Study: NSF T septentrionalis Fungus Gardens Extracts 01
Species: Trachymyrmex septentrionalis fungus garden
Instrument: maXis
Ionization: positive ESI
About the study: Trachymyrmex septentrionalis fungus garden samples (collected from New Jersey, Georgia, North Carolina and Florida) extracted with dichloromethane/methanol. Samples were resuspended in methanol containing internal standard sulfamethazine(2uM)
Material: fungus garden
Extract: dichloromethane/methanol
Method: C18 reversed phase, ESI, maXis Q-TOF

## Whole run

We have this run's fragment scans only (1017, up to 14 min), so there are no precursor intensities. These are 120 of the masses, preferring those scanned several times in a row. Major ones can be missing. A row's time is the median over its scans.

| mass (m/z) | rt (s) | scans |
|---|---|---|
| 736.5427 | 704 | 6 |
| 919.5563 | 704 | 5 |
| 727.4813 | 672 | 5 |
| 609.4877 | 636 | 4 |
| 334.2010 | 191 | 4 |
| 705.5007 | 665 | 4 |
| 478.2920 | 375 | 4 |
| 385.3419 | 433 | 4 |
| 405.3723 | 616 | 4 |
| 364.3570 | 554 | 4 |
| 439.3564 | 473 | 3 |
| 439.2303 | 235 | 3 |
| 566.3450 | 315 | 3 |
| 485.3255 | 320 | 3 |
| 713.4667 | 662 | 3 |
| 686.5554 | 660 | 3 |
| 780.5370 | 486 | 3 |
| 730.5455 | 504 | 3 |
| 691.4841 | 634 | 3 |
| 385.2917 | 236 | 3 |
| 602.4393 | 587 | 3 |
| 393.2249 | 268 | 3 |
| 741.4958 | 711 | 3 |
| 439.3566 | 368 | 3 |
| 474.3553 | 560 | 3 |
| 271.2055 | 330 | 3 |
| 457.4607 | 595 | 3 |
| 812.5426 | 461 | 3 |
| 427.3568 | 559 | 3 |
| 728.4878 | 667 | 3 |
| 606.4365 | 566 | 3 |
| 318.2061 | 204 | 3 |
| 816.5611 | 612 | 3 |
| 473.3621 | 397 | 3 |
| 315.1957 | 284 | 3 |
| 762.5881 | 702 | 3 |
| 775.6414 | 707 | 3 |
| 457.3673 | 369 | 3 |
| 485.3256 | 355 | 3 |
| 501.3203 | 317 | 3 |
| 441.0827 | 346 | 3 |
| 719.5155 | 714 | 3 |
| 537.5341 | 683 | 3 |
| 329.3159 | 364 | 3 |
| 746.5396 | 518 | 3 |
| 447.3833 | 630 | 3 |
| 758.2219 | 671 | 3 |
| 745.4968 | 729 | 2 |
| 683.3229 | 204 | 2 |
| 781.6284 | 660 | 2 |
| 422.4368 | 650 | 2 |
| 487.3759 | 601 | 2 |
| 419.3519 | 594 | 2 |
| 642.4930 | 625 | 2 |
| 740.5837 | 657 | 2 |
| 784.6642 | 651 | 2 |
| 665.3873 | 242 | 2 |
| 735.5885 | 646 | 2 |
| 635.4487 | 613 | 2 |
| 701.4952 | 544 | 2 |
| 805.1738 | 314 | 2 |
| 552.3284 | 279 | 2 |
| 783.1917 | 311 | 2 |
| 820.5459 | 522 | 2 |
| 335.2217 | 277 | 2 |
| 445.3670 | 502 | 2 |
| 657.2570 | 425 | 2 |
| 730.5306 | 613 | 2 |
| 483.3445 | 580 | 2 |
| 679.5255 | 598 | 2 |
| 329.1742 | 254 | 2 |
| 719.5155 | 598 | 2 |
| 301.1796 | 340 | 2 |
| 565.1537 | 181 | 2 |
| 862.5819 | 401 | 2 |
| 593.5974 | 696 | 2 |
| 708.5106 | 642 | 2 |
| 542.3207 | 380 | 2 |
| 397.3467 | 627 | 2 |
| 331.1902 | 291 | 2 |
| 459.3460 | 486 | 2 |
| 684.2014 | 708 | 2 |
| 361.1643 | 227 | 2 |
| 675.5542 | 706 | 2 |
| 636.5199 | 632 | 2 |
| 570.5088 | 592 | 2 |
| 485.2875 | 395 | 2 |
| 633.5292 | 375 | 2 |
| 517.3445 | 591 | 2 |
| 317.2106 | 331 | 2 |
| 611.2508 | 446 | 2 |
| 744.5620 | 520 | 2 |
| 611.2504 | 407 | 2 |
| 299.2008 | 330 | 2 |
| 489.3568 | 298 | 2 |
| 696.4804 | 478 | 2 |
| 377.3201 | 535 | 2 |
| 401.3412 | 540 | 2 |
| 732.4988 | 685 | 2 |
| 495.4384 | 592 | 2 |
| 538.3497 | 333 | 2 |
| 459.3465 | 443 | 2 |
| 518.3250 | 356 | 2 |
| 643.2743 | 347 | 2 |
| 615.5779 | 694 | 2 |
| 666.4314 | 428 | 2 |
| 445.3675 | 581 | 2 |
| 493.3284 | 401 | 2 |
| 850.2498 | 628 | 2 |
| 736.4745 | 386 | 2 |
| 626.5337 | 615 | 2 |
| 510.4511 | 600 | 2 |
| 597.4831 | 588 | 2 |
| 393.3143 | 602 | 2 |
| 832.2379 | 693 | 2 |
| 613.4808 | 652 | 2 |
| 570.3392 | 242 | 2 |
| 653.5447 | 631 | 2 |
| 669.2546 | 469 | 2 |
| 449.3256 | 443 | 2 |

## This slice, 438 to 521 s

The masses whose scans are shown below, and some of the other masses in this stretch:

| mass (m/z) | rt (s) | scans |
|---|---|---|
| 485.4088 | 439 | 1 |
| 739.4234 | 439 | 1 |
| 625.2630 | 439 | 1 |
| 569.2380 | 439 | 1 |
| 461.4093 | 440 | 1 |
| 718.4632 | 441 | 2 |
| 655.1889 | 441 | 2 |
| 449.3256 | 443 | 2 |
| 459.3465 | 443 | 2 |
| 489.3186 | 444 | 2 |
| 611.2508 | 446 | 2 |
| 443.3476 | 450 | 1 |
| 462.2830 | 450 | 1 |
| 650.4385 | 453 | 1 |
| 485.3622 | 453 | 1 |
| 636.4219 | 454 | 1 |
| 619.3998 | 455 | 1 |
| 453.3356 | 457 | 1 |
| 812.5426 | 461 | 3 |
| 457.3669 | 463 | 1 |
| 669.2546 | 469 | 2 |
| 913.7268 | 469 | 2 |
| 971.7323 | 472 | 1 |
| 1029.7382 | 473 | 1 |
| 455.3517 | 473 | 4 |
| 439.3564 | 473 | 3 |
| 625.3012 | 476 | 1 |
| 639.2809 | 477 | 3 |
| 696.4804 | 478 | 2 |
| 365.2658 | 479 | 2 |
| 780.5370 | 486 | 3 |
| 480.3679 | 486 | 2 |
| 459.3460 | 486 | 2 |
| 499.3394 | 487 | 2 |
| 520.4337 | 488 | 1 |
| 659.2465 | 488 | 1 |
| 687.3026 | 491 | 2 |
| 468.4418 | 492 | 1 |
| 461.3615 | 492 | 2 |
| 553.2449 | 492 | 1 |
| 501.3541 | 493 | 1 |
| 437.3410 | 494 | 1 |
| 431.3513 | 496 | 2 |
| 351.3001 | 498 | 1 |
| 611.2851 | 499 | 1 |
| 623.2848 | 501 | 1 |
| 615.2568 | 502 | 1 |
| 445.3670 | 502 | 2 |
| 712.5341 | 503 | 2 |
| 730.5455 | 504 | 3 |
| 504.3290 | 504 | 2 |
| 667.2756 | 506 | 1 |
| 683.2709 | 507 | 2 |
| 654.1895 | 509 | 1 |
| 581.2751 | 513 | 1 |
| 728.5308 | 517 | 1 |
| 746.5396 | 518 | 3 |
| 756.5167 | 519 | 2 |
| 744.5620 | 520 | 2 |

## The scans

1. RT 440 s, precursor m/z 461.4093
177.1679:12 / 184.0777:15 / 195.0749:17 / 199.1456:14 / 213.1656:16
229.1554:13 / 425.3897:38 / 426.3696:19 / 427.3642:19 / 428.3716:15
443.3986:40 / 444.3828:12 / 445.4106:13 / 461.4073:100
Best ion formula, uncertain: C29H53N2O2+.

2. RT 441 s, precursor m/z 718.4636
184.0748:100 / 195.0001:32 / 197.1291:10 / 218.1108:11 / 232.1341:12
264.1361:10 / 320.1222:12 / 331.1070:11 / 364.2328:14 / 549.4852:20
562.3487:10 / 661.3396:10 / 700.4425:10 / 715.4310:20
Tentatively the lipid PS 31:2 (C37H68NO10P, [M+H]+).
Peaks:
184.0748 C12H10NO+
197.1291 C8H22O3P+
232.1341 C14H18NO2+
264.1361 C11H23NO4P+
364.2328 C17H34NO7+
549.4852 C35H65O4+
562.3487 C28H53NO8P+

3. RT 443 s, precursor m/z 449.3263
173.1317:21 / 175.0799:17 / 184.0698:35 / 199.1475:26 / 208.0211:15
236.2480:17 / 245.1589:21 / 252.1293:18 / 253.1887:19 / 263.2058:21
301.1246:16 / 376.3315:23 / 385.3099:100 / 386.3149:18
Losses from the precursor: CH2O2 + H2O to 385.3099.

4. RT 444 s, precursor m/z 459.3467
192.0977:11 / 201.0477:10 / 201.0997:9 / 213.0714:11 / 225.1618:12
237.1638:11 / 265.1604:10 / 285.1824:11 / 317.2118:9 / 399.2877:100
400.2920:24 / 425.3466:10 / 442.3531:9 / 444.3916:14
Best ion formula, uncertain: C29H47O4+.
Peaks:
237.1638 C18H21+
317.2118 C20H29O3+
399.2877 C26H39O3+

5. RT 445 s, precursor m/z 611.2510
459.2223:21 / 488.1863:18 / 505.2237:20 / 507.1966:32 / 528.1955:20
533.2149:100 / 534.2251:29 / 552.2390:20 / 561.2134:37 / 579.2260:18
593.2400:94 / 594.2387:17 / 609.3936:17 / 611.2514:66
Best ion formula, uncertain: C34H35N4O7+. A better scan would help confirm this.
Structure candidates for C34H34N4O7 [M+H]+, most likely first:
C=Cc1c(C)c2cc3[nH]c(cc4nc(cc5nc(cc1[nH]2)C(C(O)O)=C5CCC(=O)O)C(CCC(=O)O)=C4C)c(CO)c3C=C (0.15)
C=CC1=C(CO)c2cc3[nH]c(cc4nc(cc5[nH]c(cc1n2)c(C)c5C=C)C(C(O)O)=C4CCC(=O)O)c(CCC(=O)O)c3C (0.03)
something else (0.82)
Peaks:
488.1863 C32H26NO4+
533.2149 C29H31N3O7+•
561.2134 C33H29N4O5+
579.2260 C33H31N4O6+
593.2400 C34H33N4O6+
611.2514 C34H35N4O7+ precursor

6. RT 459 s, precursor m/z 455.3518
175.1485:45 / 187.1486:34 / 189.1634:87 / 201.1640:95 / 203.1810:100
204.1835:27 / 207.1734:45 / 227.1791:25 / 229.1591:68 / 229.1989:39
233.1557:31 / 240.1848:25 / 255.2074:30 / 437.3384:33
Ion formula C30H47O3+; adduct and structure open.

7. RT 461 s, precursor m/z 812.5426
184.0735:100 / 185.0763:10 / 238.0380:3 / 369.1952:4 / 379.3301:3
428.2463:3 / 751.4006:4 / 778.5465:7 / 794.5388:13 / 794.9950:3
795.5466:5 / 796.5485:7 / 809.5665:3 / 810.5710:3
Probably PC 36:5;O2, C44H78NO10P, as [M+H]+.
Peaks:
184.0735 C5H15NO4P+

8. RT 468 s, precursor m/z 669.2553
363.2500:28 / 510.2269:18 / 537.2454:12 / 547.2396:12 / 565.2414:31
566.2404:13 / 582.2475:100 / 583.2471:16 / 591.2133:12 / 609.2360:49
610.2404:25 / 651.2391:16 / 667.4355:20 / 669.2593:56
Losses from the precursor: C2H4O2 to 609.2360.

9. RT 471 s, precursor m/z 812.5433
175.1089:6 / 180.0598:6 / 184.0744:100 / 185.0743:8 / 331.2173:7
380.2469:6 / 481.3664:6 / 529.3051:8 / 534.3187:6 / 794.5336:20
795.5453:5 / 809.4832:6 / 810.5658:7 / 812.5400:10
Ion formula C44H79NO10P+; adduct and structure open.

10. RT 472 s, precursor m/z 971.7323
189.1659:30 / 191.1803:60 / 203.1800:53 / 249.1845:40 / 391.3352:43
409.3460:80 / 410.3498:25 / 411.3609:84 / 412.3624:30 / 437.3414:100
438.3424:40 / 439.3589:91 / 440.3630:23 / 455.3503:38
Best ion formula, uncertain: C62H99O8+.

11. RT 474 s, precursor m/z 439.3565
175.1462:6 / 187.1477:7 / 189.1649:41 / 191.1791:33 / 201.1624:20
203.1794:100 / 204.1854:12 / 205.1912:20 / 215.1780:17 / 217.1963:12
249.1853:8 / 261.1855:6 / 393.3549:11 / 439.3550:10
Best ion formula, uncertain: C30H47O2+. A better scan would help confirm this.

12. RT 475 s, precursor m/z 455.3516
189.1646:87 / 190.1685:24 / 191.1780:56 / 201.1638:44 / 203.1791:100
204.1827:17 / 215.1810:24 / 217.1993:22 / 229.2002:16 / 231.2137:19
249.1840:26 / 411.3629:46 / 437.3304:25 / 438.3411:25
Ion formula C30H47O3+; adduct and structure open.

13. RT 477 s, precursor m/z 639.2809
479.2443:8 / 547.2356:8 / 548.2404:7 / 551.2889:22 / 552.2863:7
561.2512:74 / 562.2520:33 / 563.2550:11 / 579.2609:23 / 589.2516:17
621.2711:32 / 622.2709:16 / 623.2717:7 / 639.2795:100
Best ion formula, uncertain: C36H39N4O7+.
Peaks:
547.2356 C33H31N4O4+
551.2889 C35H39N2O4+
552.2863 C34H38N3O4+
561.2512 C34H33N4O4+
579.2609 C34H35N4O5+
621.2711 C36H37N4O6+
639.2795 C36H39N4O7+ precursor

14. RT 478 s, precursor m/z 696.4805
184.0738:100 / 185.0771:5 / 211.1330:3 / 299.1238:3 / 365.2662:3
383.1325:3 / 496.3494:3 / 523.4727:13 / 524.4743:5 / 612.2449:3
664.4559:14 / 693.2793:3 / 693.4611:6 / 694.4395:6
Best ion formula, uncertain: C35H71NO10P+. Likely class: Glycerophospholipids.
Peaks:
184.0738 C5H15NO4P+
523.4727 C33H63O4+
664.4559 C34H67NO9P+

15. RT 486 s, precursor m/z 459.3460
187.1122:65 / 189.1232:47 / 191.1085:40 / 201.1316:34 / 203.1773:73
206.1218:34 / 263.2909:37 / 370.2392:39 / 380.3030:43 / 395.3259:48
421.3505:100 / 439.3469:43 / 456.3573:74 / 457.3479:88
Best ion formula, uncertain: C29H47O4+. Much of the strong signal is not assigned to this ion.

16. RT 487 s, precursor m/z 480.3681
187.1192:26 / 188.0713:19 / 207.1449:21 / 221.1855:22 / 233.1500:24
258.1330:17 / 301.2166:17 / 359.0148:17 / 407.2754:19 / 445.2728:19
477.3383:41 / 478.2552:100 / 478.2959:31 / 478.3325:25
Best ion formula, uncertain: C28H50NO5+. Another ion of the same compound would help confirm this. Much of the strong signal is not assigned to this ion.

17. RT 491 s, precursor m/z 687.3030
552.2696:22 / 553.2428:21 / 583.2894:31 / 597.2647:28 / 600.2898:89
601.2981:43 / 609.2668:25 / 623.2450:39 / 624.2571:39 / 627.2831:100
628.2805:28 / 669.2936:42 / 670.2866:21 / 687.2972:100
Ranked ion formulas (unconfirmed): C40H44N2NaO7+, score 0.27. Losses from the precursor: H2O to 669.2936, C2H4O2 to 627.2831.

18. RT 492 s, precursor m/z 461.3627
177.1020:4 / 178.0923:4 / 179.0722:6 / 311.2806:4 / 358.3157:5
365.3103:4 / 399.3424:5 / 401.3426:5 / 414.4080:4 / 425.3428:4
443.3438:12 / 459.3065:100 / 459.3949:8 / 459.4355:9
Best ion formula, uncertain: C29H49O4+. A better scan would help confirm this. Much of the strong signal is not assigned to this ion.

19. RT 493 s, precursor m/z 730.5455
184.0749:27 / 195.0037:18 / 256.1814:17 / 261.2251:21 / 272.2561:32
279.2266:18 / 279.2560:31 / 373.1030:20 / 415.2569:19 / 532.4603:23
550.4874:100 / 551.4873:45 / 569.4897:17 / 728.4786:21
Ion formula C40H76NO10+; adduct and structure open. A better scan would help confirm this.

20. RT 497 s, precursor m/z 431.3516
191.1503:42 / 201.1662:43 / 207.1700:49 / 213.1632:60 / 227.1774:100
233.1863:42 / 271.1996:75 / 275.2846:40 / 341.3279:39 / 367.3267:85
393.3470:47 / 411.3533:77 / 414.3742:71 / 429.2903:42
Best ion formula, uncertain: C28H47O3+. Much of the strong signal is not assigned to this ion.

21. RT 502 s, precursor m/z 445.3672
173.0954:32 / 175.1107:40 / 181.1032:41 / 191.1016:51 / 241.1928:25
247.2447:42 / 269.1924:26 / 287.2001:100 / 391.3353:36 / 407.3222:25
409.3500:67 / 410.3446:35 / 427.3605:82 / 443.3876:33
Ion formula C29H49O3+; adduct and structure open.

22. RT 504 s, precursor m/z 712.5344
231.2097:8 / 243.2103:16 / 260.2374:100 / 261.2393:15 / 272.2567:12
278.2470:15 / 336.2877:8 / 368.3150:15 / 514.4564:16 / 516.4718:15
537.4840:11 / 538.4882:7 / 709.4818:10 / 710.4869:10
C40H74NO9+; most likely C40H73NO9 as [M+H]+. No structure assigned.
Peaks:
231.2097 C17H27+
243.2103 C18H27+
260.2374 C18H30N+
278.2470 C18H32NO+
368.3150 C22H42NO3+

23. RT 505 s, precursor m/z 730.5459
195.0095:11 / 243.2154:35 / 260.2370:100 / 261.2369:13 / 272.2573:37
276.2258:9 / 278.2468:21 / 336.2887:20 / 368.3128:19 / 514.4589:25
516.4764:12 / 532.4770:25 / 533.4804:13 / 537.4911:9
Tentatively the lipid HexCer 34:2;O4 (C40H75NO10, [M+H]+).
Peaks:
260.2370 C18H30N+
272.2573 C16H34NO2+
278.2468 C18H32NO+
336.2887 C21H38NO2+
516.4764 C34H62NO2+

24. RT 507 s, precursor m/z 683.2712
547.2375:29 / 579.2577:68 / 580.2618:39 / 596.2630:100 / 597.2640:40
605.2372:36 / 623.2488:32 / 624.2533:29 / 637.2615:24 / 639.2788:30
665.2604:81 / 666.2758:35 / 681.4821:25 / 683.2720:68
Best ion formula, uncertain: C37H39N4O9+.

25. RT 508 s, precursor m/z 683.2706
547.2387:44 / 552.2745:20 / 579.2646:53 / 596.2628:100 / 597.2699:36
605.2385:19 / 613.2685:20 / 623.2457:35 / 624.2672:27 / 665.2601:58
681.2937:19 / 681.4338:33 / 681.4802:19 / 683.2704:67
Best ion formula, uncertain: C37H39N4O9+.
Peaks:
552.2745 C35H38NO5+
596.2628 C36H38NO7+
597.2699 C34H37N4O6+
605.2385 C35H33N4O6+
613.2685 C36H39NO8+•
624.2672 C36H38N3O7+
665.2601 C37H37N4O8+
683.2704 C37H39N4O9+ precursor

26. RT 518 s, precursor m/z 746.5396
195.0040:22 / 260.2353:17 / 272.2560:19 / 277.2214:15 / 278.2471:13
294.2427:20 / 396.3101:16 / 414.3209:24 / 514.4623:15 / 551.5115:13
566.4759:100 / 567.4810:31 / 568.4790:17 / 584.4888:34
Losses from the precursor: C6H10O5 to 584.4888, C6H12O6 to 566.4759.

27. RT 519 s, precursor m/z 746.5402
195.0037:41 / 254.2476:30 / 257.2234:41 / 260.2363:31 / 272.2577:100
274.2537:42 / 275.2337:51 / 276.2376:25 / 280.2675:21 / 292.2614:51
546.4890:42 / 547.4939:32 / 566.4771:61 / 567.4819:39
Best ion formula, uncertain: C40H76NO11+. Another ion of the same compound would help confirm this.

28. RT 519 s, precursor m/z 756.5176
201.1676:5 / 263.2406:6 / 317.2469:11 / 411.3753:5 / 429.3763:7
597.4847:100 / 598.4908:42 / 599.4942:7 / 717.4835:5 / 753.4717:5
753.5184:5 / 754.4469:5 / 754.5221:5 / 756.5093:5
Best ion formula, uncertain: C41H75NO9P+.
Peaks:
317.2469 C21H33O2+
756.5093 C41H75NO9P+ precursor

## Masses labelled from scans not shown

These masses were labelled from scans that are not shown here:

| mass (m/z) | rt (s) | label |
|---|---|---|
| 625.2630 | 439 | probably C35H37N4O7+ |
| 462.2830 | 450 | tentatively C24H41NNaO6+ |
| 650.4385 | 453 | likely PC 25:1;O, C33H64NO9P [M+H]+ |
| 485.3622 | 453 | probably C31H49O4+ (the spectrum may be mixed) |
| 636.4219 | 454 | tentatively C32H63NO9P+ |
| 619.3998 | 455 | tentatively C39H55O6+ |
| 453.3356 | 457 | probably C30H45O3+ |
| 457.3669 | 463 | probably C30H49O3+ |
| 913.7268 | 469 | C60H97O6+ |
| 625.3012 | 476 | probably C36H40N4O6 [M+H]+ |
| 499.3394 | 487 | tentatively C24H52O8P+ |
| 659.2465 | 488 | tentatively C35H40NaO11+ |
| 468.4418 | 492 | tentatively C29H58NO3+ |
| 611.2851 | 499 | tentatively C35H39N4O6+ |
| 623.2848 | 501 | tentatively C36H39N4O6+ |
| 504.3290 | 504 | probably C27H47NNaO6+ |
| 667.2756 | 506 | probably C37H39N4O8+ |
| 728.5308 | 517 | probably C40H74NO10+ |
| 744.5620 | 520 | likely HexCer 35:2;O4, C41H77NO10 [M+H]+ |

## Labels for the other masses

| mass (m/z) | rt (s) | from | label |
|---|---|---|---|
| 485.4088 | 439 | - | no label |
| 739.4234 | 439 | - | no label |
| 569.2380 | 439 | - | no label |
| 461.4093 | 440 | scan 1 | tentatively C29H53N2O2+ |
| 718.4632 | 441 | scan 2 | tentatively PS 31:2, C37H68NO10P [M+H]+ |
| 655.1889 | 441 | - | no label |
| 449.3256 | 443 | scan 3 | no label |
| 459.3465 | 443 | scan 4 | tentatively C29H47O4+ |
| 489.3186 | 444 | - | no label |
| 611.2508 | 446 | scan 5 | tentatively C34H35N4O7+ |
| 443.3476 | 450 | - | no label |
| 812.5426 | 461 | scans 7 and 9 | likely PC 36:5;O2, C44H78NO10P [M+H]+ |
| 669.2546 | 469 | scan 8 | no label |
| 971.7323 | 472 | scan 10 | tentatively C62H99O8+ |
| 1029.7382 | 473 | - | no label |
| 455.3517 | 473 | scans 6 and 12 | probably C30H47O3+ |
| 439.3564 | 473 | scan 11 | tentatively C30H47O2+ |
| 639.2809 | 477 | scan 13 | tentatively C36H39N4O7+ |
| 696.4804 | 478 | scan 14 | tentatively C35H71NO10P+ |
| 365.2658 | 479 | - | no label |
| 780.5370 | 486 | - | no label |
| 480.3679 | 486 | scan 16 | tentatively C28H50NO5+ (the spectrum may be mixed) |
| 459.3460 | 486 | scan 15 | tentatively C29H47O4+ (the spectrum may be mixed) |
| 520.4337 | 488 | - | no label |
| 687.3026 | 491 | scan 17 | no label |
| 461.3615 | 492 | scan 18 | tentatively C29H49O4+ (the spectrum may be mixed) |
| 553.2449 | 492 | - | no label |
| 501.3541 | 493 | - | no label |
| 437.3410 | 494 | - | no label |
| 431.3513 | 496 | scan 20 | tentatively C28H47O3+ (the spectrum may be mixed) |
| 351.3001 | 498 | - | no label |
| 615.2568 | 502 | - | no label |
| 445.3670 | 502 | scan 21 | probably C29H49O3+ |
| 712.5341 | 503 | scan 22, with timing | probably [M+H-H2O]+ of the molecule that gives 730.5455 (tentatively HexCer 34:2;O4) |
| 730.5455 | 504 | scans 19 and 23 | tentatively HexCer 34:2;O4, C40H75NO10 [M+H]+ |
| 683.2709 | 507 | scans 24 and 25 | tentatively C37H39N4O9+ |
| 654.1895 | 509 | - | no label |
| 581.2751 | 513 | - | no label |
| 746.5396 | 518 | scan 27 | tentatively C40H76NO11+ |
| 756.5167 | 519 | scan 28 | tentatively C41H75NO9P+ |

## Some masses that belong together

- At 504 s, 2 masses probably come from one molecule, tentatively HexCer 34:2;O4 (C40H75NO10): 730.5455 [M+H]+ and 712.5341 [M+H-H2O]+.